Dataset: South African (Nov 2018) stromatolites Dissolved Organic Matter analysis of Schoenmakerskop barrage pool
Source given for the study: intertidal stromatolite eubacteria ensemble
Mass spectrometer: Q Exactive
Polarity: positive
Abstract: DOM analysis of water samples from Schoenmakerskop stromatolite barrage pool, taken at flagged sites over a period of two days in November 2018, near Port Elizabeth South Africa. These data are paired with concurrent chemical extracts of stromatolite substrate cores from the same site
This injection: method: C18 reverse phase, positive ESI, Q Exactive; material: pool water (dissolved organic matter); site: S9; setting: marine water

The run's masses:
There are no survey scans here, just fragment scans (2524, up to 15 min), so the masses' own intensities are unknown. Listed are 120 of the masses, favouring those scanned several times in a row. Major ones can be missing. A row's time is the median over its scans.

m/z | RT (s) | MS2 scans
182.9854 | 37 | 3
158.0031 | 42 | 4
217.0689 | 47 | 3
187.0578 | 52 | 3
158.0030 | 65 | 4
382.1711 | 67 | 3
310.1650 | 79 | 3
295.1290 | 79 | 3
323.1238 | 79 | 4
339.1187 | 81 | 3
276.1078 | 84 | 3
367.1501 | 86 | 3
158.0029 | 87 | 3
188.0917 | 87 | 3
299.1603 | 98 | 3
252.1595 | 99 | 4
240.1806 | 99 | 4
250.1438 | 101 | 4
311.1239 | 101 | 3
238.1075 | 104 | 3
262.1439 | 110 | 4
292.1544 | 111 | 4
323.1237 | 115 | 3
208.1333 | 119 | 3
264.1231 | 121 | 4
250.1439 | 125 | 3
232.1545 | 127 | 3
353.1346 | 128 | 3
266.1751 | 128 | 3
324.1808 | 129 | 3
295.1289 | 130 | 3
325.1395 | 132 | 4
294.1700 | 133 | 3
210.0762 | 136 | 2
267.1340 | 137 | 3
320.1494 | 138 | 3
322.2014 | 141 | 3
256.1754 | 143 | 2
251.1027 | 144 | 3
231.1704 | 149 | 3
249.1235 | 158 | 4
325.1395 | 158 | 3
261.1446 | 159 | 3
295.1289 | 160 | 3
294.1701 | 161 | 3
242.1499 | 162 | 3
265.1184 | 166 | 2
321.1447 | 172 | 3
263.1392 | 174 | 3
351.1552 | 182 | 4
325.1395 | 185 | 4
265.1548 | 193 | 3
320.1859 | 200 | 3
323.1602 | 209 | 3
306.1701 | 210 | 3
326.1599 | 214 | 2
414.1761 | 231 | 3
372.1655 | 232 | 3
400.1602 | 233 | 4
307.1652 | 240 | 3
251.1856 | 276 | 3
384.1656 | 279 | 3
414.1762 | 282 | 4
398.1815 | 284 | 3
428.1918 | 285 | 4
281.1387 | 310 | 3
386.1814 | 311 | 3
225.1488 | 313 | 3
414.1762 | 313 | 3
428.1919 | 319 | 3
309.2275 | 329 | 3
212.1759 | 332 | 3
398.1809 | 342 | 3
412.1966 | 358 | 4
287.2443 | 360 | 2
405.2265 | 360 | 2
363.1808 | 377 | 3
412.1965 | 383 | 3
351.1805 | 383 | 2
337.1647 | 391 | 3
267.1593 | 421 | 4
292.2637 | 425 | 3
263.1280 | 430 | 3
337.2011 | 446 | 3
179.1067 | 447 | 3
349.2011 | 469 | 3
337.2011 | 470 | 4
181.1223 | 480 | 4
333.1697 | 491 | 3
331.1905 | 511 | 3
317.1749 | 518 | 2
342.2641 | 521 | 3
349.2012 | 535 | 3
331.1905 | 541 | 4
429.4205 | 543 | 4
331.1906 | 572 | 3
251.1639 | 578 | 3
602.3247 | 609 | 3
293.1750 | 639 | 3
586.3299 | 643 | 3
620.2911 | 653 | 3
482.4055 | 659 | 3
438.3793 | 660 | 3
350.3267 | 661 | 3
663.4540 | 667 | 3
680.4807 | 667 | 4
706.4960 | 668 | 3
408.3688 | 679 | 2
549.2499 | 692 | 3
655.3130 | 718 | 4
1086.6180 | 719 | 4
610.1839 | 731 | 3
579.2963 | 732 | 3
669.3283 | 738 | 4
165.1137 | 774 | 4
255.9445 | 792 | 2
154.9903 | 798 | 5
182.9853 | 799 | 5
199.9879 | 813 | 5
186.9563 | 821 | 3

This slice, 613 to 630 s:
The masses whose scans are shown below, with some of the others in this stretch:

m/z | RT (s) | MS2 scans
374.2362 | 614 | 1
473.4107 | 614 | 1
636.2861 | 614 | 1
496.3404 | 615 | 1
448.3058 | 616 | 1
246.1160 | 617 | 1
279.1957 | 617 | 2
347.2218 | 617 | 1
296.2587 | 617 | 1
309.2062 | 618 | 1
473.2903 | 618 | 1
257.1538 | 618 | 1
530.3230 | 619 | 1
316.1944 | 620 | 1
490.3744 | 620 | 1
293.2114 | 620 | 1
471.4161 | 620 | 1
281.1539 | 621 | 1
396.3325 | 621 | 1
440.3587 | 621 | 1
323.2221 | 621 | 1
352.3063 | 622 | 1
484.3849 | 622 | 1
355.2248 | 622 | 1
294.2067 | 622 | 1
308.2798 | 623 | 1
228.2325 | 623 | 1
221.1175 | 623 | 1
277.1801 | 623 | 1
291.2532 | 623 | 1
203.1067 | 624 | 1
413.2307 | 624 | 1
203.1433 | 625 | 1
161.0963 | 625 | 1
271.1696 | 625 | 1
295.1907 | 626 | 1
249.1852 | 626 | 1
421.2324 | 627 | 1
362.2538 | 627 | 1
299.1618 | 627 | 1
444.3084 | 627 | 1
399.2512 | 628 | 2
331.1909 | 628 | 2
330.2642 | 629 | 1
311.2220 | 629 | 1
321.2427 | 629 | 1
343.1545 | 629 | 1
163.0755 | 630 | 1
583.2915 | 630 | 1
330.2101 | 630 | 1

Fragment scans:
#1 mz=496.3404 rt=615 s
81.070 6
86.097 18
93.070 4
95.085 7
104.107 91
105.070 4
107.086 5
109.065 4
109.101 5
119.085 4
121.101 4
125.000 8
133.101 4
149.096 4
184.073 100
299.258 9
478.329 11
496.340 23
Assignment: Fragments are those of a lysophosphatidylcholine. Mass fits LPC 16:0, C24H50NO7P, as [M+H]+.
Peak assignments:
- 81.070: C6H9+
- 86.097: C5H12N+
- 95.085: C7H11+
- 104.107: C5H14NO+
- 107.086: C8H11+
- 109.065: C7H9O+
- 109.101: C8H13+
- 119.085: C9H11+
- 125.000: C2H6O4P+
- 184.073: C5H15NO4P+
- 299.258: C18H35O3+
- 478.329: C24H49NO6P+ loss of H2O
- 496.340: C24H51NO7P+ precursor

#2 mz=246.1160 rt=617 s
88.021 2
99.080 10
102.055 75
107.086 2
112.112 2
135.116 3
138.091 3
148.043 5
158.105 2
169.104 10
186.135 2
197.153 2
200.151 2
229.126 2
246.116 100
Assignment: C11H20NO3S+; most likely C11H19NO3S as [M+H]+. No structure assigned. (p = 0.80). Likely class: Carboxylic acids and derivatives.
Peak assignments:
- 99.080: C6H11O+
- 102.055: C4H8NO2+
- 135.116: C10H15+
- 148.043: C5H10NO2S+ loss of C6H10O
- 169.104: C10H17S+ loss of CH3NO3
- 246.116: C11H20NO3S+ precursor

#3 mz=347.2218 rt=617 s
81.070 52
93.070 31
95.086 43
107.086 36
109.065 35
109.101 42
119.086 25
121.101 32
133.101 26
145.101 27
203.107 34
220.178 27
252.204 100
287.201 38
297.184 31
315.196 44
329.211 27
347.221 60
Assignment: Composition C21H31O4+; not identified further. (p = 1.00).
Peak assignments:
- 81.070: C6H9+
- 93.070: C7H9+
- 95.086: C7H11+
- 107.086: C8H11+
- 109.065: C7H9O+
- 109.101: C8H13+
- 119.086: C9H11+
- 121.101: C9H13+
- 133.101: C10H13+
- 145.101: C11H13+
- 203.107: C13H15O2+
- 287.201: C19H27O2+ loss of C2H4O2
- 315.196: C20H27O3+ loss of CH4O
- 329.211: C21H29O3+ loss of H2O
- 347.221: C21H31O4+ precursor

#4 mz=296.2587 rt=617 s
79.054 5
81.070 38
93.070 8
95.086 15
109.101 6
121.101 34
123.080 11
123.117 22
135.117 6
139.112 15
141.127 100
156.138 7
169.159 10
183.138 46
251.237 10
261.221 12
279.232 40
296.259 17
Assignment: Composition C18H34NO2+; not identified further. (p = 1.00).
Peak assignments:
- 79.054: C6H7+
- 81.070: C6H9+
- 93.070: C7H9+
- 95.086: C7H11+
- 109.101: C8H13+
- 121.101: C9H13+
- 123.080: C8H11O+
- 123.117: C9H15+
- 135.117: C10H15+
- 139.112: C9H15O+
- 141.127: C9H17O+
- 156.138: C9H18NO+
- 169.159: C11H21O+
- 183.138: C11H19O2+
- 251.237: C17H31O+ loss of CH3NO
- 261.221: C18H29O+ loss of H2O + NH3
- 279.232: C18H31O2+ loss of NH3
- 296.259: C18H34NO2+ precursor

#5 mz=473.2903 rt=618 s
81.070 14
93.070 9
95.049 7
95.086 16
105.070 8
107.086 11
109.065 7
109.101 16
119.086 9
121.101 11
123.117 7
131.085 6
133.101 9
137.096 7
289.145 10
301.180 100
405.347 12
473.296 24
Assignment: Best ion formula, uncertain: C28H41O6+. (p = 0.81).
Peak assignments:
- 81.070: C6H9+
- 93.070: C7H9+
- 95.049: C6H7O+
- 95.086: C7H11+
- 105.070: C8H9+
- 107.086: C8H11+
- 109.065: C7H9O+
- 109.101: C8H13+
- 119.086: C9H11+
- 121.101: C9H13+
- 123.117: C9H15+
- 131.085: C10H11+
- 133.101: C10H13+
- 137.096: C9H13O+
- 301.180: C19H25O3+
Structure candidates for C28H40O6 [M+H]+, most likely first:
- 0.15 Dihydrowithaferin A, CC1=C(CO)C(=O)OC(C(C)C2CCC3C4CC5OC56C(O)CCC(=O)C6(C)C4CCC23C)C1
- 0.85 other

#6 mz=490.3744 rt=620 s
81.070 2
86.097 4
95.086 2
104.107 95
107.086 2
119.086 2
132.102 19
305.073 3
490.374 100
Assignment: [M+H]+ of C26H51NO7; probably LDGCC 16:0, CCCCCCCCCCCCCCCC(=O)OCC(O)COC(OCC[N+](C)(C)C)C(=O)[O-] or a near isomer. (p = 0.82).
Peak assignments:
- 104.107: C5H14NO+
- 132.102: C6H14NO2+
- 490.374: C26H52NO7+ precursor

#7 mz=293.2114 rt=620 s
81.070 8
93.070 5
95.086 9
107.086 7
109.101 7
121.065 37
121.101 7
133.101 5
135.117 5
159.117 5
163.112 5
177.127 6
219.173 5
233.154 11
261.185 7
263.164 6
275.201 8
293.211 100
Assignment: C18H29O3+; most likely C18H28O3 as [M+H]+. No structure assigned. (p = 0.80).
Peak assignments:
- 81.070: C6H9+
- 93.070: C7H9+
- 95.086: C7H11+
- 107.086: C8H11+
- 109.101: C8H13+
- 121.065: C8H9O+
- 121.101: C9H13+
- 133.101: C10H13+
- 135.117: C10H15+
- 159.117: C12H15+
- 163.112: C11H15O+
- 177.127: C12H17O+
- 219.173: C15H23O+ loss of C3H6O2
- 233.154: C15H21O2+ loss of C3H8O
- 261.185: C17H25O2+ loss of CH4O
- 263.164: C16H23O3+ loss of C2H6
- 275.201: C18H27O2+ loss of H2O
- 293.211: C18H29O3+ precursor

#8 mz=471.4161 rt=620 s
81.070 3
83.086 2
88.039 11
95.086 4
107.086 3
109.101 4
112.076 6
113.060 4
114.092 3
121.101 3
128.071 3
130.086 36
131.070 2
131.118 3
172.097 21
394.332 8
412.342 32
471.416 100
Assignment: Neutral losses: C3H9N to 412.342. Ranked ion formulas (unconfirmed): C27H55N2O4+, score 0.71. Assuming C27H55N2O4+: peaks explained: 412.342 C24H46NO4+, 394.332 C24H44NO3+, 172.097 C8H14NO3+, 131.118 C6H15N2O+, 131.070 C6H11O3+, 130.086 C6H12NO2+, 128.071 C6H10NO2+, 121.101 C9H13+, 114.092 C6H12NO+, 113.060 C6H9O2+, 112.076 C6H10NO+, 109.101 C8H13+, 107.086 C8H11+, 95.086 C7H11+, 88.039 C3H6NO2+, 83.086 C6H11+, 81.070 C6H9+. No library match.

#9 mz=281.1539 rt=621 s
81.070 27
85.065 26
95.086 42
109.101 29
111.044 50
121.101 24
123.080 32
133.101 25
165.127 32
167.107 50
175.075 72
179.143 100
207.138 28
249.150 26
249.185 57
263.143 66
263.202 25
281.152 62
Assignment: Best ion formula, uncertain: C19H21O2+. (p = 0.88).
Peak assignments:
- 81.070: C6H9+
- 85.065: C5H9O+
- 95.086: C7H11+
- 109.101: C8H13+
- 111.044: C6H7O2+
- 121.101: C9H13+
- 123.080: C8H11O+
- 133.101: C10H13+
- 165.127: C11H17O+
- 167.107: C10H15O2+
- 175.075: C11H11O2+
- 263.143: C19H19O+ loss of H2O
- 281.152: C19H21O2+ precursor

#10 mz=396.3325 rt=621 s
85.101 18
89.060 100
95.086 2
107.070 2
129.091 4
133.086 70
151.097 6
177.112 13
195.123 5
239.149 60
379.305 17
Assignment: Tentatively 2-[2-[2-[2-(2-decoxyethoxy)ethoxy]ethoxy]ethoxy]ethanol, CCCCCCCCCCOCCOCCOCCOCCOCCO or a related isomer (C20H42O6, [M+NH4]+). (p = 0.50). Likely class: Organooxygen compounds.
Peak assignments:
- 85.101: C6H13+
- 89.060: C4H9O2+
- 133.086: C6H13O3+
- 151.097: C6H15O4+
- 177.112: C8H17O4+
- 195.123: C8H19O5+
- 239.149: C10H23O6+
- 379.305: C20H43O6+ loss of NH3

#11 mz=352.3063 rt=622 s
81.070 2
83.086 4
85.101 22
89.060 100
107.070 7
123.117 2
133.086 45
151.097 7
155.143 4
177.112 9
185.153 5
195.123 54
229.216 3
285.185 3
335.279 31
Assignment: C18H42NO5+; most likely C18H38O5 as [M+NH4]+. No structure assigned. (p = 0.99). Likely class: Organooxygen compounds.
Peak assignments:
- 85.101: C6H13+
- 107.070: C4H11O3+
- 151.097: C6H15O4+
- 185.153: C11H21O2+
- 195.123: C8H19O5+
- 335.279: C18H39O5+ loss of NH3
Structure candidates for C18H38O5 [M+NH4]+, most likely first:
- 0.37 2-[2-[2-(2-decoxyethoxy)ethoxy]ethoxy]ethanol, CCCCCCCCCCOCCOCCOCCOCCO
- 0.05 2-[2-[2-[2-(8-methylnonoxy)ethoxy]ethoxy]ethoxy]ethanol, CC(C)CCCCCCCOCCOCCOCCOCCO
- 0.58 other

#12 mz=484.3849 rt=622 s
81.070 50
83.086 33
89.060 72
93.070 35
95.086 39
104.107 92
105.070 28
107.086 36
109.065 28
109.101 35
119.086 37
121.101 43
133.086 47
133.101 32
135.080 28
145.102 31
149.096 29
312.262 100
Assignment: Composition C24H54NO8+; not identified further. (p = 0.96). Likely class: Organooxygen compounds. This scan alone may not settle the call.
Peak assignments:
- 81.070: C6H9+
- 83.086: C6H11+
- 89.060: C4H9O2+
- 93.070: C7H9+
- 95.086: C7H11+
- 105.070: C8H9+
- 107.086: C8H11+
- 109.065: C7H9O+
- 109.101: C8H13+
- 119.086: C9H11+
- 121.101: C9H13+
- 133.086: C6H13O3+
- 133.101: C10H13+
- 135.080: C9H11O+
- 145.102: C11H13+
- 149.096: C10H13O+

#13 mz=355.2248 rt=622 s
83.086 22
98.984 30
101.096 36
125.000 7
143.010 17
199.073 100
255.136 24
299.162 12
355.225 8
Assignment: C16H36O6P+; most likely C16H35O6P as [M+H]+. No structure assigned. (p = 0.99). Likely class: Organic phosphoric acids and derivatives.
Peak assignments:
- 83.086: C6H11+
- 98.984: H4O4P+
- 101.096: C6H13O+
- 125.000: C2H6O4P+
- 143.010: C2H8O5P+
- 199.073: C6H16O5P+
- 255.136: C10H24O5P+
- 299.162: C12H28O6P+ loss of C4H8
- 355.225: C16H36O6P+ precursor
Structure candidates for C16H35O6P [M+H]+, most likely first:
- 0.22 CCCCOCCOP(=O)(OCCCC)OCCOCCCC (in silico)
- 0.78 other

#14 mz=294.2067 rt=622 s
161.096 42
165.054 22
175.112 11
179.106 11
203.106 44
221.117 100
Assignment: Composition C17H28NO3+; not identified further. (p = 1.00). Likely class: Benzene and substituted derivatives.
Peak assignments:
- 161.096: C11H13O+
- 165.054: C9H9O3+
- 175.112: C12H15O+
- 179.106: C11H15O2+
- 221.117: C13H17O3+ loss of C4H11N

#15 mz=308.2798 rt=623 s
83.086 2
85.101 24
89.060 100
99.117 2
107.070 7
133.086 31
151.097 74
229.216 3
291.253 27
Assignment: Tentatively 2-[2-(2-decoxyethoxy)ethoxy]ethanol, CCCCCCCCCCOCCOCCOCCO or a related isomer (C16H34O4, [M+NH4]+). (p = 0.56). Likely class: Organooxygen compounds.
Peak assignments:
- 85.101: C6H13+
- 107.070: C4H11O3+
- 151.097: C6H15O4+
- 291.253: C16H35O4+ loss of NH3

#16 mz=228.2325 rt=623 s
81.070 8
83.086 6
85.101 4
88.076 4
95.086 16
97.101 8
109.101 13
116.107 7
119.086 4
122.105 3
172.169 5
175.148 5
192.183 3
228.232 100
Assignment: Best ion formula, uncertain: C14H30NO+. (p = 0.79).
Peak assignments:
- 81.070: C6H9+
- 83.086: C6H11+
- 85.101: C6H13+
- 88.076: C4H10NO+
- 95.086: C7H11+
- 97.101: C7H13+
- 109.101: C8H13+
- 116.107: C6H14NO+
- 172.169: C10H22NO+ loss of C4H8
- 228.232: C14H30NO+ precursor
Structure candidates for C14H29NO [M+H]+, most likely first:
- 0.07 NN-Dimethyllauramide, CCCCCCCCCCCC(=O)N(C)C
- 0.04 Tetradecanamide, CCCCCCCCCCCCCC(N)=O
- 0.89 other

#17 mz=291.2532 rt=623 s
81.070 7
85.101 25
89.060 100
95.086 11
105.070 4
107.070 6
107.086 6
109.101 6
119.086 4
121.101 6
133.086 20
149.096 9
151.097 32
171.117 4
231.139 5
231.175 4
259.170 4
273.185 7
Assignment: Comes out with scan 15, and the two masses fit one molecule, C16H34O4, as [M+NH4]+ there and [M+H]+ here. So this ion is probably C16H35O4+.
Peak assignments:
- 81.070: C6H9+
- 85.101: C6H13+
- 95.086: C7H11+
- 107.070: C4H11O3+
- 107.086: C8H11+
- 109.101: C8H13+
- 121.101: C9H13+
- 151.097: C6H15O4+

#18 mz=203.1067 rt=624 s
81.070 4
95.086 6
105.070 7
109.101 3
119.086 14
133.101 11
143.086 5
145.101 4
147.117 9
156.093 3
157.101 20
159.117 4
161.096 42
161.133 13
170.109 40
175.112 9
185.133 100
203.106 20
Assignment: Composition C13H15O2+; not identified further.

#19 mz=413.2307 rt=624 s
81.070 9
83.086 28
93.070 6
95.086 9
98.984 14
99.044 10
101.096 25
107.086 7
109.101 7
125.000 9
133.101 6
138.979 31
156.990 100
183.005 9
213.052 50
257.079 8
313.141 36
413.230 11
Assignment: C18H38O8P+; most likely C18H37O8P as [M+H]+. No structure assigned. (p = 0.93).
Peak assignments:
- 81.070: C6H9+
- 83.086: C6H11+
- 93.070: C7H9+
- 95.086: C7H11+
- 98.984: H4O4P+
- 99.044: C5H7O2+
- 101.096: C6H13O+
- 107.086: C8H11+
- 109.101: C8H13+
- 125.000: C2H6O4P+
- 133.101: C10H13+
- 138.979: C2H4O5P+
- 156.990: C2H6O6P+
- 183.005: C4H8O6P+
- 213.052: C6H14O6P+
- 257.079: C8H18O7P+
- 313.141: C12H26O7P+
- 413.230: C18H38O8P+ precursor
Structure candidates for C18H37O8P [M+H]+, most likely first:
- 0.17 CCCCOCCOP(=O)(OCCOCCCC)OCC(=O)OCCCC (in silico)
- 0.83 other

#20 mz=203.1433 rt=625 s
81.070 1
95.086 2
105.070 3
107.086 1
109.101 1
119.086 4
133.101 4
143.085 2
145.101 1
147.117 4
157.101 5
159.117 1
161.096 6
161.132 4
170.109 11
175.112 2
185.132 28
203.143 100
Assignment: C14H19O+; most likely C14H18O as [M+H]+. No structure assigned. (p = 0.70).
Peak assignments:
- 95.086: C7H11+
- 105.070: C8H9+ loss of C6H10O
- 107.086: C8H11+ loss of C6H8O
- 109.101: C8H13+ loss of C6H6O
- 119.086: C9H11+ loss of C5H8O
- 133.101: C10H13+ loss of C4H6O
- 143.085: C11H11+ loss of C3H8O
- 145.101: C11H13+ loss of C3H6O
- 147.117: C11H15+ loss of C3H4O
- 157.101: C12H13+ loss of C2H6O
- 159.117: C12H15+ loss of C2H4O
- 161.096: C11H13O+ loss of C3H6
- 161.132: C12H17+ loss of C2H2O
- 170.109: C13H14+•
- 175.112: C12H15O+ loss of C2H4
- 185.132: C14H17+ loss of H2O
- 203.143: C14H19O+ precursor

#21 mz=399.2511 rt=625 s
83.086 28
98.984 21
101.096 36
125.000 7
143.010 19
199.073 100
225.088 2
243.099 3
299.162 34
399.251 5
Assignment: [M+H]+ of Tri(butoxyethyl)phosphate (C18H39O7P); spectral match. CCCCOCCOP(=O)(OCCOCCCC)OCCOCCCC. Belongs to Organic phosphoric acids and derivatives.
Peak assignments:
- 83.086: C6H11+
- 98.984: H4O4P+
- 101.096: C6H13O+ (piece *CCOCCCC)
- 125.000: C2H6O4P+
- 143.010: C2H8O5P+
- 199.073: C6H16O5P+
- 225.088: C8H18O5P+
- 243.099: C8H20O6P+
- 299.162: C12H28O6P+ (piece *OP(=O)(OCCOCCCC)OCCOCCCC)
- 399.251: C18H40O7P+ precursor

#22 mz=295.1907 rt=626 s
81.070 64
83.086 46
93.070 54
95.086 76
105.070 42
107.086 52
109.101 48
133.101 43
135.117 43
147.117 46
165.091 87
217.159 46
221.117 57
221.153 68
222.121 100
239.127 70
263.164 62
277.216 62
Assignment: C17H27O4+; most likely C17H26O4 as [M+H]+. No structure assigned. (p = 0.83).
Peak assignments:
- 81.070: C6H9+
- 83.086: C6H11+
- 93.070: C7H9+
- 95.086: C7H11+
- 105.070: C8H9+
- 107.086: C8H11+
- 109.101: C8H13+
- 133.101: C10H13+
- 135.117: C10H15+
- 147.117: C11H15+
- 165.091: C10H13O2+
- 217.159: C15H21O+ loss of C2H6O3
- 221.117: C13H17O3+ loss of C4H10O
- 221.153: C14H21O2+ loss of C3H6O2
- 239.127: C13H19O4+ loss of C4H8
- 263.164: C16H23O3+ loss of CH4O

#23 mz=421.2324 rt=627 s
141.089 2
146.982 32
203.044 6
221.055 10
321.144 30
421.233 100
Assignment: Comes out with scan 21, and the two masses fit one molecule, C18H39O7P, as [M+H]+ there and [M+Na]+ here. The ion is then C18H39NaO7P+.
Peak assignments:
- 141.089: C6H14NaO2+
- 146.982: C2H5NaO4P+
- 203.044: C6H13NaO4P+
- 221.055: C6H15NaO5P+
- 321.144: C12H27NaO6P+
- 421.233: C18H39NaO7P+ precursor
Structure candidates for C18H39O7P [M+Na]+, most likely first:
- 0.17 Tri(butoxyethyl)phosphate, CCCCOCCOP(=O)(OCCOCCCC)OCCOCCCC
- 0.83 other

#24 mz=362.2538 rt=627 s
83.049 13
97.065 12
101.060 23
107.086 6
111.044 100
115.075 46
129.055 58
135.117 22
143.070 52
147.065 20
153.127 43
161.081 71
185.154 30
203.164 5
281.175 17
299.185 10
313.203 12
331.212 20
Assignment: C18H36NO6+; most likely C18H32O6 as [M+NH4]+. No structure assigned. (p = 1.00). Likely class: Fatty Acyls.
Peak assignments:
- 83.049: C5H7O+
- 97.065: C6H9O+
- 101.060: C5H9O2+
- 107.086: C8H11+
- 111.044: C6H7O2+
- 115.075: C6H11O2+
- 129.055: C6H9O3+
- 135.117: C10H15+
- 143.070: C7H11O3+
- 147.065: C6H11O4+
- 153.127: C10H17O+
- 161.081: C7H13O4+
- 185.154: C11H21O2+
- 203.164: C11H23O3+
- 281.175: C16H25O4+
- 299.185: C16H27O5+
- 331.212: C17H31O6+ loss of CH5N

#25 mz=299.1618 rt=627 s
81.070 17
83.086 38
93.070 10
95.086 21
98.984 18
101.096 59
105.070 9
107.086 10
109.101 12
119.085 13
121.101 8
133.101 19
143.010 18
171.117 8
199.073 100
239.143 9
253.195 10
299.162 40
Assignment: [M+H]+ of C12H27O6P; probably Bis(2-butoxyethyl) hydrogen phosphate, CCCCOCCOP(=O)(O)OCCOCCCC or a near isomer. (p = 0.82). Likely class: Organic phosphoric acids and derivatives.
Peak assignments:
- 81.070: C6H9+
- 83.086: C6H11+
- 93.070: C7H9+
- 95.086: C7H11+
- 98.984: H4O4P+
- 101.096: C6H13O+
- 105.070: C8H9+
- 107.086: C8H11+
- 109.101: C8H13+
- 119.085: C9H11+
- 121.101: C9H13+
- 133.101: C10H13+
- 143.010: C2H8O5P+
- 199.073: C6H16O5P+
- 299.162: C12H28O6P+ precursor
Structure candidates for C12H27O6P [M+H]+, most likely first:
- 0.30 Bis(2-butoxyethyl) hydrogen phosphate, CCCCOCCOP(=O)(O)OCCOCCCC
- 0.70 other

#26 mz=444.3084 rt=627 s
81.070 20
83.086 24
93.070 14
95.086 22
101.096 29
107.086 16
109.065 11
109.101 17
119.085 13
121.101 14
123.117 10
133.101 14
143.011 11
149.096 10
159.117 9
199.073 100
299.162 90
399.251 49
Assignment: C20H47NO7P+; most likely C20H43O7P as [M+NH4]+. No structure assigned. This scan alone may not settle the call. (p = 0.79).
Peak assignments:
- 81.070: C6H9+
- 83.086: C6H11+
- 93.070: C7H9+
- 95.086: C7H11+
- 101.096: C6H13O+
- 107.086: C8H11+
- 109.065: C7H9O+
- 109.101: C8H13+
- 119.085: C9H11+
- 121.101: C9H13+
- 123.117: C9H15+
- 133.101: C10H13+
- 143.011: C2H8O5P+
- 149.096: C10H13O+
- 159.117: C12H15+
- 199.073: C6H16O5P+
- 299.162: C12H28O6P+
- 399.251: C18H40O7P+ loss of C2H7N

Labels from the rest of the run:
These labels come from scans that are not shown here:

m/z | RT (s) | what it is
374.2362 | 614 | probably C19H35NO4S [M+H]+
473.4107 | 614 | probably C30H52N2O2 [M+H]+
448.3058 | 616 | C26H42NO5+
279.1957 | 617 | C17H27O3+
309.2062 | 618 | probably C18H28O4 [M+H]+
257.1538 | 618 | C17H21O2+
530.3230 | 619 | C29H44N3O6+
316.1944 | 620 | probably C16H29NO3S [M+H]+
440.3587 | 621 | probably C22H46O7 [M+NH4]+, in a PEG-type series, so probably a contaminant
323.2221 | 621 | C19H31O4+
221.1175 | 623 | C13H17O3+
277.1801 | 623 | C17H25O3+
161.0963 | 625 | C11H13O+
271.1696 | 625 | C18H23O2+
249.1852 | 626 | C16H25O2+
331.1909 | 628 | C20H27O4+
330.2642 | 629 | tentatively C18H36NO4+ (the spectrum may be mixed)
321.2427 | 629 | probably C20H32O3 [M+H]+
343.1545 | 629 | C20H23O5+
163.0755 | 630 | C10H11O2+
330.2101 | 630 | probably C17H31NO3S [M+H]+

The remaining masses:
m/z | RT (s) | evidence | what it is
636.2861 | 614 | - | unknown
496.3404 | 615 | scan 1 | LPC 16:0, C24H50NO7P [M+H]+
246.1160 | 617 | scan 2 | probably C11H19NO3S [M+H]+
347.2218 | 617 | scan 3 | C21H31O4+
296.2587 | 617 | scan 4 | C18H34NO2+
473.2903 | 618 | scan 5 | tentatively C28H41O6+
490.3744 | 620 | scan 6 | likely LDGCC 16:0 or an isomer, C26H51NO7 [M+H]+
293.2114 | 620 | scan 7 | probably C18H28O3 [M+H]+
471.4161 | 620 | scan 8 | unknown
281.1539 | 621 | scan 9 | tentatively C19H21O2+
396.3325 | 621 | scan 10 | tentatively 2-[2-[2-[2-(2-decoxyethoxy)ethoxy]ethoxy]ethoxy]ethanol or an isomer, C20H42O6 [M+NH4]+, usually a lab contaminant
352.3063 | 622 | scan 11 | probably C18H38O5 [M+NH4]+, in a PEG-type series, so probably a contaminant
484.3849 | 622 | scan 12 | probably C24H54NO8+, in a PEG-type series, so probably a contaminant
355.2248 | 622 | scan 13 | probably C16H35O6P [M+H]+
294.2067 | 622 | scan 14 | C17H28NO3+
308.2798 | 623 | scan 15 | tentatively 2-[2-(2-decoxyethoxy)ethoxy]ethanol or an isomer, C16H34O4 [M+NH4]+, usually a lab contaminant
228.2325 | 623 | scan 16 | tentatively C14H30NO+
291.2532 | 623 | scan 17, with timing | probably [M+H]+ of the molecule that gives 308.2798 (tentatively 2-[2-(2-decoxyethoxy)ethoxy]ethanol or an isomer), usually a lab contaminant
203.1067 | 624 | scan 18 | probably C13H15O2+
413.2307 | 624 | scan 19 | probably C18H37O8P [M+H]+
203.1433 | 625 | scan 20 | probably C14H18O [M+H]+
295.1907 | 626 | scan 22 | probably C17H26O4 [M+H]+
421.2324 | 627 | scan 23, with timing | probably [M+Na]+ of the molecule that gives 399.2512 (putatively Tri(butoxyethyl)phosphate), usually a lab contaminant
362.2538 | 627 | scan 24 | probably C18H32O6 [M+NH4]+
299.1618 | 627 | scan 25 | likely Bis(2-butoxyethyl) hydrogen phosphate or an isomer, C12H27O6P [M+H]+, usually a lab contaminant
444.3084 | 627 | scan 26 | probably C20H43O7P [M+NH4]+
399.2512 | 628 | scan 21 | putatively Tri(butoxyethyl)phosphate, C18H39O7P [M+H]+, usually a lab contaminant
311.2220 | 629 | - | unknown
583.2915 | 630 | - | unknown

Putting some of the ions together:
- At 623 s, 2 masses probably come from one molecule, tentatively 2-[2-(2-decoxyethoxy)ethoxy]ethanol or an isomer (C16H34O4), usually a lab contaminant: 308.2798 [M+NH4]+ and 291.2532 [M+H]+.
- At 628 s, 2 masses probably come from one molecule, putatively Tri(butoxyethyl)phosphate (C18H39O7P), usually a lab contaminant: 399.2512 [M+H]+ and 421.2324 [M+Na]+.